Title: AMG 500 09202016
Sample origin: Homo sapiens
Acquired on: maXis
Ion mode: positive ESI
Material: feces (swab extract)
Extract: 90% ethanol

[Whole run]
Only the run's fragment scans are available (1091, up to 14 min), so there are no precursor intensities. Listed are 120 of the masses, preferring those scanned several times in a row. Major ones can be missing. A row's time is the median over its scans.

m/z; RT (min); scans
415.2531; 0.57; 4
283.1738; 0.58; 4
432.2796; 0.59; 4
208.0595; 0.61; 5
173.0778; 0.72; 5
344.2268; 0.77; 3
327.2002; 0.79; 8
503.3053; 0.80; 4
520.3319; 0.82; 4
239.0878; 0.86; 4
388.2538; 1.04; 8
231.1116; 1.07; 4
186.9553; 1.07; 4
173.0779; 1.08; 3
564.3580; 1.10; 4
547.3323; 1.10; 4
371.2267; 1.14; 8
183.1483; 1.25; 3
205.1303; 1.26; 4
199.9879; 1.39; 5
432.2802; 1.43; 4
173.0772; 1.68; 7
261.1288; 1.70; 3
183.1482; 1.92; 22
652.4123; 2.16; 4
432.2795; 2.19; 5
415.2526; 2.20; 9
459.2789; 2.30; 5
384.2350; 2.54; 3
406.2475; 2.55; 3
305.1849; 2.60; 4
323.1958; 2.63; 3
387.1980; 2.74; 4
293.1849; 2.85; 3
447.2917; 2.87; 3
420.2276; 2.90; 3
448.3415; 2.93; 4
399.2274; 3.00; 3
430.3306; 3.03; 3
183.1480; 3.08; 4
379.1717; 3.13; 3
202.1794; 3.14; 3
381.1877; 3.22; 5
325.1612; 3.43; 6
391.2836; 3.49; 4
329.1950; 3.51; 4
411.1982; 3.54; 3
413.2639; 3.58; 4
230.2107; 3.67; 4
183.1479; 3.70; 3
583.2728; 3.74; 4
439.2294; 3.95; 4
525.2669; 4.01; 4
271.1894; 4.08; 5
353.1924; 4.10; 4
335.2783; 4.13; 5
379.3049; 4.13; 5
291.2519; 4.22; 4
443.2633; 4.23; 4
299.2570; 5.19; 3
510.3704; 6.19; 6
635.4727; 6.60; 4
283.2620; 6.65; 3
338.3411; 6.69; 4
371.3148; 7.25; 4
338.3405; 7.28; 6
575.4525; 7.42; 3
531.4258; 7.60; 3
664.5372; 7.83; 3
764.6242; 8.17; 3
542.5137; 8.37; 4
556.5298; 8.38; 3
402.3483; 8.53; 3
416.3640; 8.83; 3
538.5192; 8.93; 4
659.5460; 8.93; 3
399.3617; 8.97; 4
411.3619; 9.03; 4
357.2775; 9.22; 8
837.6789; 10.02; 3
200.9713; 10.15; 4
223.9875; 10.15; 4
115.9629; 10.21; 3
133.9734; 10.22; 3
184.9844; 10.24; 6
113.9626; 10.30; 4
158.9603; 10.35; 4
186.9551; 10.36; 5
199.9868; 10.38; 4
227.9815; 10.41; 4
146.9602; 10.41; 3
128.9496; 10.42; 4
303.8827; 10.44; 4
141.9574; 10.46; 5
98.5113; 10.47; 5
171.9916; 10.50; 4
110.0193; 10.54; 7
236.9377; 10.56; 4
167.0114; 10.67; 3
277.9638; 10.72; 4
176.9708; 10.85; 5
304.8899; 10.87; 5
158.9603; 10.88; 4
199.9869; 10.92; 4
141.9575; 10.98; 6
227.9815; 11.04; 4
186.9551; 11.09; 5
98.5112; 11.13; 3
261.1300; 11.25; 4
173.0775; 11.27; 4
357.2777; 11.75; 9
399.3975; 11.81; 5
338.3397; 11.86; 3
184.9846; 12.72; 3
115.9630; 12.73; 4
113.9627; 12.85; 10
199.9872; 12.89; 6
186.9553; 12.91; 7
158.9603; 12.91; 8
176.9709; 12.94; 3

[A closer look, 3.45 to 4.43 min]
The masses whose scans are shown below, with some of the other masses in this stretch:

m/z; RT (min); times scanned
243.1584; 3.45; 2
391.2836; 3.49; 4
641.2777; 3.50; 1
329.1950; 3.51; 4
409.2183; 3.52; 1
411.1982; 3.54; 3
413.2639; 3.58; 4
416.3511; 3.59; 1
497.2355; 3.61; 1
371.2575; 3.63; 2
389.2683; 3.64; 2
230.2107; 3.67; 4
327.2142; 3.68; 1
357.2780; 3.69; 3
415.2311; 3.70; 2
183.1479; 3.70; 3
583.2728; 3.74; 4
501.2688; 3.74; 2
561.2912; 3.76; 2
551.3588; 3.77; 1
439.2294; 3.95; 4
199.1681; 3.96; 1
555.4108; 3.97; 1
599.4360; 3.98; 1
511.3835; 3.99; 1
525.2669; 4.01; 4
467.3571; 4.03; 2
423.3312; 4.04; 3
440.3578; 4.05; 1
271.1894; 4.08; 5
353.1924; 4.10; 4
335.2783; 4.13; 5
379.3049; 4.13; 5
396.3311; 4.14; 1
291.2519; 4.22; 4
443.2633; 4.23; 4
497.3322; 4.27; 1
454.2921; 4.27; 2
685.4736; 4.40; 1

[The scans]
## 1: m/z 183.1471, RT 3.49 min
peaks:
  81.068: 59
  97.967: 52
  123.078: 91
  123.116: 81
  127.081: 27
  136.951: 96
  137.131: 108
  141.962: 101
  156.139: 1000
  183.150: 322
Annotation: By mass alone: 137.131 C10H17+, 123.116 C9H15+.

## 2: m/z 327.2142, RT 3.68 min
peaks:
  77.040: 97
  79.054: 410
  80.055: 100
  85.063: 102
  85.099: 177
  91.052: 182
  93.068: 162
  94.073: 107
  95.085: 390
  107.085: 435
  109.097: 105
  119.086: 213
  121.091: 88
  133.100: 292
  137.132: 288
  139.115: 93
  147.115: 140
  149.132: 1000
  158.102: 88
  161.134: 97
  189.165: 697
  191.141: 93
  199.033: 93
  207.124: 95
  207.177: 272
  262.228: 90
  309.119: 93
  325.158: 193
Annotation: Ion C18H31O5+, likely [M+H]+ of C18H30O5; structure open. This scan alone may not settle the call. Confidence 0.73.
Annotated peaks:
- 79.054 C6H7+
- 85.063 C5H9O+
- 95.085 C7H11+
- 107.085 C8H11+
- 133.100 C10H13+
- 137.132 C10H17+
- 147.115 C11H15+
- 149.132 C11H17+
- 191.141 C13H19O+

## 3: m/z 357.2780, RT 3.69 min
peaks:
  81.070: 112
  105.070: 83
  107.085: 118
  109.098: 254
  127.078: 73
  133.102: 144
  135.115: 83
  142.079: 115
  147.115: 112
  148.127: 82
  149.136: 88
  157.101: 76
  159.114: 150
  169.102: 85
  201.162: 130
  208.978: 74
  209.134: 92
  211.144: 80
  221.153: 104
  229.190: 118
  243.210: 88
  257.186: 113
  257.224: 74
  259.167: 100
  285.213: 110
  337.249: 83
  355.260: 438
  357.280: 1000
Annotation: By mass alone: 147.115 C11H15+, 135.115 C10H15+, 107.085 C8H11+, 81.070 C6H9+.

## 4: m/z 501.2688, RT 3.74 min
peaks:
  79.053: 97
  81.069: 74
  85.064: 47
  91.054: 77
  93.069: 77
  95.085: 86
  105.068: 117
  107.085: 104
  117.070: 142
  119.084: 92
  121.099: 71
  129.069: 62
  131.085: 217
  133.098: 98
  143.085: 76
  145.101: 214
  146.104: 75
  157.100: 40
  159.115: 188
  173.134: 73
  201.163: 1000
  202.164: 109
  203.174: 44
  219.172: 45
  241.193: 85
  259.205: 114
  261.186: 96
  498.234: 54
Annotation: Ion C25H41O10+, likely [M+H]+ of C25H40O10; structure open. Confidence 0.80.
Annotated peaks:
- 79.053 C6H7+
- 81.069 C6H9+
- 85.064 C5H9O+
- 91.054 C7H7+
- 93.069 C7H9+
- 95.085 C7H11+
- 107.085 C8H11+
- 119.084 C9H11+
- 129.069 C10H9+
- 131.085 C10H11+
- 143.085 C11H11+
- 145.101 C11H13+
- 157.100 C12H13+
- 159.115 C12H15+
- 201.163 C15H21+
- 219.172 C15H23O+
- 241.193 C18H25+
- 259.205 C18H27O+

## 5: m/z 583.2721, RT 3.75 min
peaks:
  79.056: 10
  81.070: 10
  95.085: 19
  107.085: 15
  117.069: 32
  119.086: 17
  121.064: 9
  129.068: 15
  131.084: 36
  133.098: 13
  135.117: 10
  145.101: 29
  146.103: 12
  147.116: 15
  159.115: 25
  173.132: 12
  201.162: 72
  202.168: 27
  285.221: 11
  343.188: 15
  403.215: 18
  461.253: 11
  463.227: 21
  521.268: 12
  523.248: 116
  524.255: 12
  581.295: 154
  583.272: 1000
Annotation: Best ion formula, uncertain: C27H44NaO12+. This scan alone may not settle the call. Confidence 0.83.
Annotated peaks:
- 81.070 C6H9+
- 95.085 C7H11+
- 107.085 C8H11+
- 117.069 C9H9+
- 121.064 C8H9O+
- 131.084 C10H11+
- 135.117 C10H15+
- 145.101 C11H13+
- 147.116 C11H15+
- 159.115 C12H15+
- 173.132 C13H17+
- 201.162 C15H21+
- 403.215 C16H35O11+
- 521.268 C26H42NaO9+ loss of CH2O3
- 523.248 C25H40NaO10+ loss of C2H4O2
- 583.272 C27H44NaO12+ (precursor)

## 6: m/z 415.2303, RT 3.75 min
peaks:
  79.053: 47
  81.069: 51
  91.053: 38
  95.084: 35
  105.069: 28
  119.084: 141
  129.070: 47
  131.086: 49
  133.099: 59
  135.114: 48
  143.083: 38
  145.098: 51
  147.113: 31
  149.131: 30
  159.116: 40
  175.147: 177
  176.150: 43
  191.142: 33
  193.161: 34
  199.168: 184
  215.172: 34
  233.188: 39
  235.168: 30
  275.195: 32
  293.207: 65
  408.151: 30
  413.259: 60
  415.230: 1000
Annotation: Best ion formula, uncertain: C21H35O8+. This scan alone may not settle the call. Confidence 0.68.
Annotated peaks:
- 79.053 C6H7+
- 81.069 C6H9+
- 91.053 C7H7+
- 95.084 C7H11+
- 105.069 C8H9+
- 119.084 C9H11+
- 129.070 C10H9+
- 133.099 C10H13+
- 149.131 C11H17+
- 159.116 C12H15+
- 175.147 C13H19+
- 191.142 C13H19O+
- 199.168 C12H23O2+
- 233.188 C16H25O+
- 235.168 C15H23O2+
- 293.207 C18H29O3+
- 415.230 C21H35O8+ (precursor)

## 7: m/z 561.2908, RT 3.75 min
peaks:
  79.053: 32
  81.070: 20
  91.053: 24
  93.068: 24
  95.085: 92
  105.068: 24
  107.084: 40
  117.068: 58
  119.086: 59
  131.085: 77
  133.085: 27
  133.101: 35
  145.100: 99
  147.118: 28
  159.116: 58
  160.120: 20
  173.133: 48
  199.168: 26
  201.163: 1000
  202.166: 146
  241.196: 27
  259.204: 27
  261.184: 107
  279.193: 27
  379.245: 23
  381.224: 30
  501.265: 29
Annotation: Best ion formula, uncertain: C27H45O12+. This ion alone may not settle the call. Confidence 0.52.
Annotated peaks:
- 95.085 C7H11+
- 107.084 C8H11+
- 117.068 C9H9+
- 131.085 C10H11+
- 145.100 C11H13+
- 159.116 C12H15+
- 201.163 C15H21+
- 261.184 C17H25O2+

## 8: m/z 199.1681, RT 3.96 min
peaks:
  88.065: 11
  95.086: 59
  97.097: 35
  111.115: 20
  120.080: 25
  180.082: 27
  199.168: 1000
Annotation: By mass alone: 111.115 C8H15+.

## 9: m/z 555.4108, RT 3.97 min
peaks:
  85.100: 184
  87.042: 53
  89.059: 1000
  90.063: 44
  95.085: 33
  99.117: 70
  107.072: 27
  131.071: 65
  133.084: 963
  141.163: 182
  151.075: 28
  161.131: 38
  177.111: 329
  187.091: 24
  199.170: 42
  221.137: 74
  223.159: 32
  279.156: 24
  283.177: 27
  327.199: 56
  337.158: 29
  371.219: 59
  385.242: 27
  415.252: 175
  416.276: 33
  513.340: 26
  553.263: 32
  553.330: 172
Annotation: Ion C28H59O10+, likely [M+H]+ of C28H58O10; structure open. Confidence 0.97. Likely class: Organooxygen compounds.
Annotated peaks:
- 85.100 C6H13+
- 87.042 C4H7O2+
- 89.059 C4H9O2+
- 99.117 C7H15+
- 133.084 C6H13O3+
- 141.163 C10H21+
- 177.111 C8H17O4+
- 221.137 C10H21O5+
- 327.199 C14H31O8+
- 415.252 C18H39O10+
Chance of each structure for C28H58O10 [M+H]+:
- CCCCCCCCCCOCCOCCOCCOCCOCCOCCOCCOCCOCCO (21%)
- CC(C)CCCCCCCOCCOCCOCCOCCOCCOCCOCCOCCOCCO (4%)
- CCCCCCCCC(C)OCCOCCOCCOCCOCCOCCOCCOCCOCCO (in silico) (3%)
- not listed (72%)

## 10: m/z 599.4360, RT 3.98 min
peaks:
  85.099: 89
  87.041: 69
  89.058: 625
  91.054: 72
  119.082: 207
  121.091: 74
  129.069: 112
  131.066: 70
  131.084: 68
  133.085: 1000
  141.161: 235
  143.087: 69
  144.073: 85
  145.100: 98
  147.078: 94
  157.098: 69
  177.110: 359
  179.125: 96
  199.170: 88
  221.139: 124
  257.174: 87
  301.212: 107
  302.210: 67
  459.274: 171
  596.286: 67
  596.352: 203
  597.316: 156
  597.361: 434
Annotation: Ion C30H63O11+, likely [M+H]+ of C30H62O11; structure open. Confidence 0.75.
Annotated peaks:
- 89.058 C4H9O2+
- 91.054 C7H7+
- 129.069 C10H9+
- 131.084 C10H11+
- 133.085 C6H13O3+
- 145.100 C11H13+
- 147.078 C10H11O+
- 177.110 C8H17O4+
- 257.174 C14H25O4+
- 301.212 C20H29O2+
- 459.274 C20H43O11+
Chance of each structure for C30H62O11 [M+H]+:
- CCCCCCCCCCOCCOCCOCCOCCOCCOCCOCCOCCOCCOCCO (21%)
- not listed (79%)

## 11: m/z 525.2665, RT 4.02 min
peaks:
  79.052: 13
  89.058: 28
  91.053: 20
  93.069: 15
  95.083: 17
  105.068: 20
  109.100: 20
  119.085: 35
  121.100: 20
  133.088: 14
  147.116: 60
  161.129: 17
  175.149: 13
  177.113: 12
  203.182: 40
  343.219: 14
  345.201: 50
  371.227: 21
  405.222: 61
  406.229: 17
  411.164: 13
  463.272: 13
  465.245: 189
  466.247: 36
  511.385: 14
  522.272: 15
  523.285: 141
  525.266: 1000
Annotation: Best ion formula, uncertain: C25H42NaO10+. This scan alone may not settle the call. Confidence 0.68.
Annotated peaks:
- 89.058 C4H9O2+
- 91.053 C7H7+
- 93.069 C7H9+
- 105.068 C8H9+
- 109.100 C8H13+
- 119.085 C9H11+
- 121.100 C9H13+
- 147.116 C11H15+
- 345.201 C19H30NaO4+
- 371.227 C16H35O9+
- 525.266 C25H42NaO10+ (precursor)

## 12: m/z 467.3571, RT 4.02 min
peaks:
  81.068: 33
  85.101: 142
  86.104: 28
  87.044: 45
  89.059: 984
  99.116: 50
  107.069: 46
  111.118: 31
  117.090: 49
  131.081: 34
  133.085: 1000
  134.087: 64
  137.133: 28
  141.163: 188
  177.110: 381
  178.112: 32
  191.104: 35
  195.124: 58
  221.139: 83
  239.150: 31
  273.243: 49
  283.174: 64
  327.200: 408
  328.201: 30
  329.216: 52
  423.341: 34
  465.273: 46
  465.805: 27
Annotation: Ion C24H51O8+, likely [M+H]+ of C24H50O8; structure open. Confidence 0.97. Likely class: Organooxygen compounds.
Annotated peaks:
- 85.101 C6H13+
- 87.044 C4H7O2+
- 89.059 C4H9O2+
- 99.116 C7H15+
- 107.069 C4H11O3+
- 117.090 C6H13O2+
- 133.085 C6H13O3+
- 141.163 C10H21+
- 283.174 C12H27O7+
- 327.200 C14H31O8+
Chance of each structure for C24H50O8 [M+H]+:
- CCCCCCCCCCOCCOCCOCCOCCOCCOCCOCCO (16%)
- not listed (84%)

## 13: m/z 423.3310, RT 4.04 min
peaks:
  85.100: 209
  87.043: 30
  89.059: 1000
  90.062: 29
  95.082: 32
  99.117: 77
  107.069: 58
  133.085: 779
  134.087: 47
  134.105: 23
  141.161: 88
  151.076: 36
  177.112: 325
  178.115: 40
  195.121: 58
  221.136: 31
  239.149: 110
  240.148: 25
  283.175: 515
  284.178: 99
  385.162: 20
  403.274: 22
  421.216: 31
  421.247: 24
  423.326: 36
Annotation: Tentatively CCCCCCCCCCOCCOCCOCCOCCOCCOCCO or a related isomer (C22H46O7, [M+H]+). Confidence 0.62.
Annotated peaks:
- 85.100 C6H13+
- 89.059 C4H9O2+
- 99.117 C7H15+
- 107.069 C4H11O3+
- 133.085 C6H13O3+
- 177.112 C8H17O4+
- 195.121 C8H19O5+
- 239.149 C10H23O6+
- 423.326 C22H47O7+ (precursor)

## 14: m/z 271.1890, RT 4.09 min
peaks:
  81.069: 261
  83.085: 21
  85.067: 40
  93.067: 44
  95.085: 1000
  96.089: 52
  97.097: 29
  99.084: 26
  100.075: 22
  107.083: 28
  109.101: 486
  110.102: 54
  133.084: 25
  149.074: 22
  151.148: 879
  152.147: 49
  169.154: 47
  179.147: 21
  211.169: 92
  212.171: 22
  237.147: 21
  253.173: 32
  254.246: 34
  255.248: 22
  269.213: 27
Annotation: Ion C15H27O4+, likely [M+H]+ of C15H26O4; structure open. Confidence 0.87.
Annotated peaks:
- 81.069 C6H9+
- 95.085 C7H11+
- 109.101 C8H13+
- 151.148 C11H19+
- 211.169 C13H23O2+ loss of C2H4O2

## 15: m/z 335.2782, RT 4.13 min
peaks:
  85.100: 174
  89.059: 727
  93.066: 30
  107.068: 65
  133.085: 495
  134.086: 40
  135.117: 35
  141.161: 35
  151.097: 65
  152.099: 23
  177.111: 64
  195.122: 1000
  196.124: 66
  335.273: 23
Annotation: Tentatively 2-[2-[2-(2-decoxyethoxy)ethoxy]ethoxy]ethanol, CCCCCCCCCCOCCOCCOCCOCCO or a related isomer (C18H38O5, [M+H]+). Confidence 0.56. Likely class: Organooxygen compounds.
Annotated peaks:
- 85.100 C6H13+
- 195.122 C8H19O5+
- 335.273 C18H39O5+ (precursor)

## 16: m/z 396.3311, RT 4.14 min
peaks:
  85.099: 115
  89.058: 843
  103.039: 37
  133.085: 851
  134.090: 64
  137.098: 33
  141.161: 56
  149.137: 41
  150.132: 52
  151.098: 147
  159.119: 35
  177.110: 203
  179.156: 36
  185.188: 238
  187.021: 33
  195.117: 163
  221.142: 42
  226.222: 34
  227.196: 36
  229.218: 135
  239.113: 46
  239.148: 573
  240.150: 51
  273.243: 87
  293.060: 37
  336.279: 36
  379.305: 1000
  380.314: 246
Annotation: Tentatively 2-[2-[2-[2-(2-decoxyethoxy)ethoxy]ethoxy]ethoxy]ethanol, CCCCCCCCCCOCCOCCOCCOCCOCCO or a related isomer (C20H42O6, [M+NH4]+). Confidence 0.50. Likely class: Organooxygen compounds.
Annotated peaks:
- 89.058 C4H9O2+
- 133.085 C6H13O3+
- 151.098 C9H13NO+•
- 177.110 C8H17O4+
- 185.188 C12H25O+
- 239.148 C10H23O6+
- 379.305 C20H43O6+ loss of NH3
Chance of each structure for C20H42O6 [M+NH4]+:
- 2-[2-[2-[2-(2-decoxyethoxy)ethoxy]ethoxy]ethoxy]ethanol, CCCCCCCCCCOCCOCCOCCOCCOCCO (35%)
- CC(C)CCCCCCCOCCOCCOCCOCCOCCO (11%)
- CCCCCCC(C)CCOCCOCCOCCOCCOCCO (5%)
- CCCCC(C)CCCCOCCOCCOCCOCCOCCO (5%)
- CCCCCCCC(C)COCCOCCOCCOCCOCCO (5%)
- not listed (39%)

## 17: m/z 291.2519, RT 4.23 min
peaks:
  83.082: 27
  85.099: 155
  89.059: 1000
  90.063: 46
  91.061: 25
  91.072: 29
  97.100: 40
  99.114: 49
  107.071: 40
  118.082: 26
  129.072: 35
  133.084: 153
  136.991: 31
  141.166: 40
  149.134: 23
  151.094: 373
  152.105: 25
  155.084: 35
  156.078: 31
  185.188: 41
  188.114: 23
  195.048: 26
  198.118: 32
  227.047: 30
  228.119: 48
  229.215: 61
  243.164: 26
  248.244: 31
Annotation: Ion C16H35O4+, likely [M+H]+ of C16H34O4; structure open. Confidence 0.91. Likely class: Organooxygen compounds. This scan alone may not settle the call.
Annotated peaks:
- 185.188 C12H25O+
- 229.215 C14H29O2+ loss of C2H6O2
Chance of each structure for C16H34O4 [M+H]+:
- 2-[2-(2-decoxyethoxy)ethoxy]ethanol, CCCCCCCCCCOCCOCCOCCO (34%)
- 2-[2-[2-(3-methylnonoxy)ethoxy]ethoxy]ethanol, CCCCCCC(C)CCOCCOCCOCCO (5%)
- 2-[2-[2-(6-methylnonoxy)ethoxy]ethoxy]ethanol, CCCC(C)CCCCCOCCOCCOCCO (3%)
- 2-[2-[2-(2-methylnonoxy)ethoxy]ethoxy]ethanol, CCCCCCCC(C)COCCOCCOCCO (3%)
- not listed (55%)

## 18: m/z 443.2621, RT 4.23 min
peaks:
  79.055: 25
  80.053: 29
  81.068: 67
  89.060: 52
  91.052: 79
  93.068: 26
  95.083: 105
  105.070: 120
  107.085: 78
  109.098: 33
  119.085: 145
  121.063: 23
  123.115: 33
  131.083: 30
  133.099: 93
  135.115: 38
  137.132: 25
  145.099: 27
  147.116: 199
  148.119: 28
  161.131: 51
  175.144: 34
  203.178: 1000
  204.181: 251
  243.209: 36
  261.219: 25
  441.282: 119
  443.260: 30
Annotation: Best ion formula, uncertain: C23H39O8+. Confidence 0.56.
Annotated peaks:
- 81.068 C6H9+
- 89.060 C4H9O2+
- 105.070 C8H9+
- 107.085 C8H11+
- 119.085 C9H11+
- 147.116 C11H15+
- 161.131 C12H17+
- 203.178 C15H23+
- 443.260 C23H39O8+ (precursor)
Chance of each structure for C23H38O8 [M+H]+:
- Cochliobolin E, CC(=O)OCC1C2C(COC3OC(CO)C(O)C(O)C3O)=C(C)C1(C)CCC2C(C)C (12%)
- not listed (88%)

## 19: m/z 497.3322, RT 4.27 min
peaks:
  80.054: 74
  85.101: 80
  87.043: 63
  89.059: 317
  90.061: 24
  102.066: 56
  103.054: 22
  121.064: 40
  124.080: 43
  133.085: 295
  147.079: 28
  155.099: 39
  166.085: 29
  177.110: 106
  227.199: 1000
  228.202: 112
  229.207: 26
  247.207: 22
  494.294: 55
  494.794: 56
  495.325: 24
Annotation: Best ion formula, uncertain: C23H50N2O7P+. This ion alone may not settle the call. Confidence 0.60.
Annotated peaks:
- 85.101 C6H13+
- 87.043 C4H7O2+
- 89.059 C4H9O2+
- 121.064 C8H9O+
- 133.085 C6H13O3+
- 177.110 C8H17O4+
- 227.199 C14H27O2+

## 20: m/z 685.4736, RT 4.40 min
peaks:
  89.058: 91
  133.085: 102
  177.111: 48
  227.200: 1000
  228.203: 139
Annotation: [M+H]+ of C34H68O13; probably CCCCCCCCCCCC(=O)OCCOCCOCCOCCOCCOCCOCCOCCOCCOCCOCCO or a near isomer. Confidence 0.74. Likely class: Fatty Acyls.
Annotated peaks:
- 89.058 C4H9O2+
- 133.085 C6H13O3+
- 177.111 C8H17O4+
- 227.200 C14H27O2+

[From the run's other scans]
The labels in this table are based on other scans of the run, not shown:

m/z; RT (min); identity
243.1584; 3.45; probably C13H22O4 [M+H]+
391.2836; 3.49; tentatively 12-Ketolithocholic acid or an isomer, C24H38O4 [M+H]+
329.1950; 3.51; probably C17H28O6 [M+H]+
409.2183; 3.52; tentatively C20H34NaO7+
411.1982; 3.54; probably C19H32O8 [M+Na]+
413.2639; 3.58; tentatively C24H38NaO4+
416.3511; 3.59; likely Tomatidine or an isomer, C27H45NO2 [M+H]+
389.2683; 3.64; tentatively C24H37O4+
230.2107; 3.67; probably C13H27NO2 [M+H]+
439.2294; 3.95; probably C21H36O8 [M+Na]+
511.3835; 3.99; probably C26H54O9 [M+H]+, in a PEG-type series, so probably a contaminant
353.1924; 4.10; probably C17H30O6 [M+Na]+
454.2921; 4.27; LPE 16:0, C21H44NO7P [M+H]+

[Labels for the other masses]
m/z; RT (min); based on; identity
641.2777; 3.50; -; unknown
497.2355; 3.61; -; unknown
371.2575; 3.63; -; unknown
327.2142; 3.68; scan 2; probably C18H30O5 [M+H]+
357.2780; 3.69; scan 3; unknown
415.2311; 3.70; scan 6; tentatively C21H35O8+
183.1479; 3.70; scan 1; unknown
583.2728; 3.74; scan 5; tentatively C27H44NaO12+
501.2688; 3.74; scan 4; probably C25H40O10 [M+H]+
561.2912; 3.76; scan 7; tentatively C27H45O12+
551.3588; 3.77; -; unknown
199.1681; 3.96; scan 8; unknown
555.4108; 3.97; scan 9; probably C28H58O10 [M+H]+, in a PEG-type series, so probably a contaminant
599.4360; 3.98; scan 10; probably C30H62O11 [M+H]+, in a PEG-type series, so probably a contaminant
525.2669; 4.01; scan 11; tentatively C25H42NaO10+
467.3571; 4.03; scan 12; probably C24H50O8 [M+H]+, in a PEG-type series, so probably a contaminant
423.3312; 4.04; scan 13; tentatively CCCCCCCCCCOCCOCCOCCOCCOCCOCCO or an isomer, C22H46O7 [M+H]+, usually a lab contaminant
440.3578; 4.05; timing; probably [M+NH4]+ of the molecule that gives 423.3312 (tentatively CCCCCCCCCCOCCOCCOCCOCCOCCOCCO or an isomer), usually a lab contaminant
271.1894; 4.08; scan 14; probably C15H26O4 [M+H]+
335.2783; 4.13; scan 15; tentatively 2-[2-[2-(2-decoxyethoxy)ethoxy]ethoxy]ethanol or an isomer, C18H38O5 [M+H]+, usually a lab contaminant
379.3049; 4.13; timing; probably [M+H]+ of the molecule that gives 396.3311 (C20H42O6), usually a lab contaminant
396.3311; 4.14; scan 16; tentatively 2-[2-[2-[2-(2-decoxyethoxy)ethoxy]ethoxy]ethoxy]ethanol or an isomer, C20H42O6 [M+NH4]+, usually a lab contaminant
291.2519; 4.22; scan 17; probably C16H34O4 [M+H]+, in a PEG-type series, so probably a contaminant
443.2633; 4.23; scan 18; tentatively C23H39O8+
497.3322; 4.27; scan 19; tentatively C23H50N2O7P+
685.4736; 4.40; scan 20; likely CCCCCCCCCCCC(=O)OCCOCCOCCOCCOCCOCCOCCOCCOCCOCCOCCO or an isomer, C34H68O13 [M+H]+, usually a lab contaminant

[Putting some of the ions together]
- At 4.04 min, 2 masses probably come from one molecule, tentatively CCCCCCCCCCOCCOCCOCCOCCOCCOCCO or an isomer (C22H46O7), usually a lab contaminant: 423.3312 [M+H]+ and 440.3578 [M+NH4]+.
- At 4.14 min, 2 masses probably come from one molecule, tentatively 2-[2-[2-[2-(2-decoxyethoxy)ethoxy]ethoxy]ethoxy]ethanol or an isomer (C20H42O6), usually a lab contaminant: 396.3311 [M+NH4]+ and 379.3049 [M+H]+.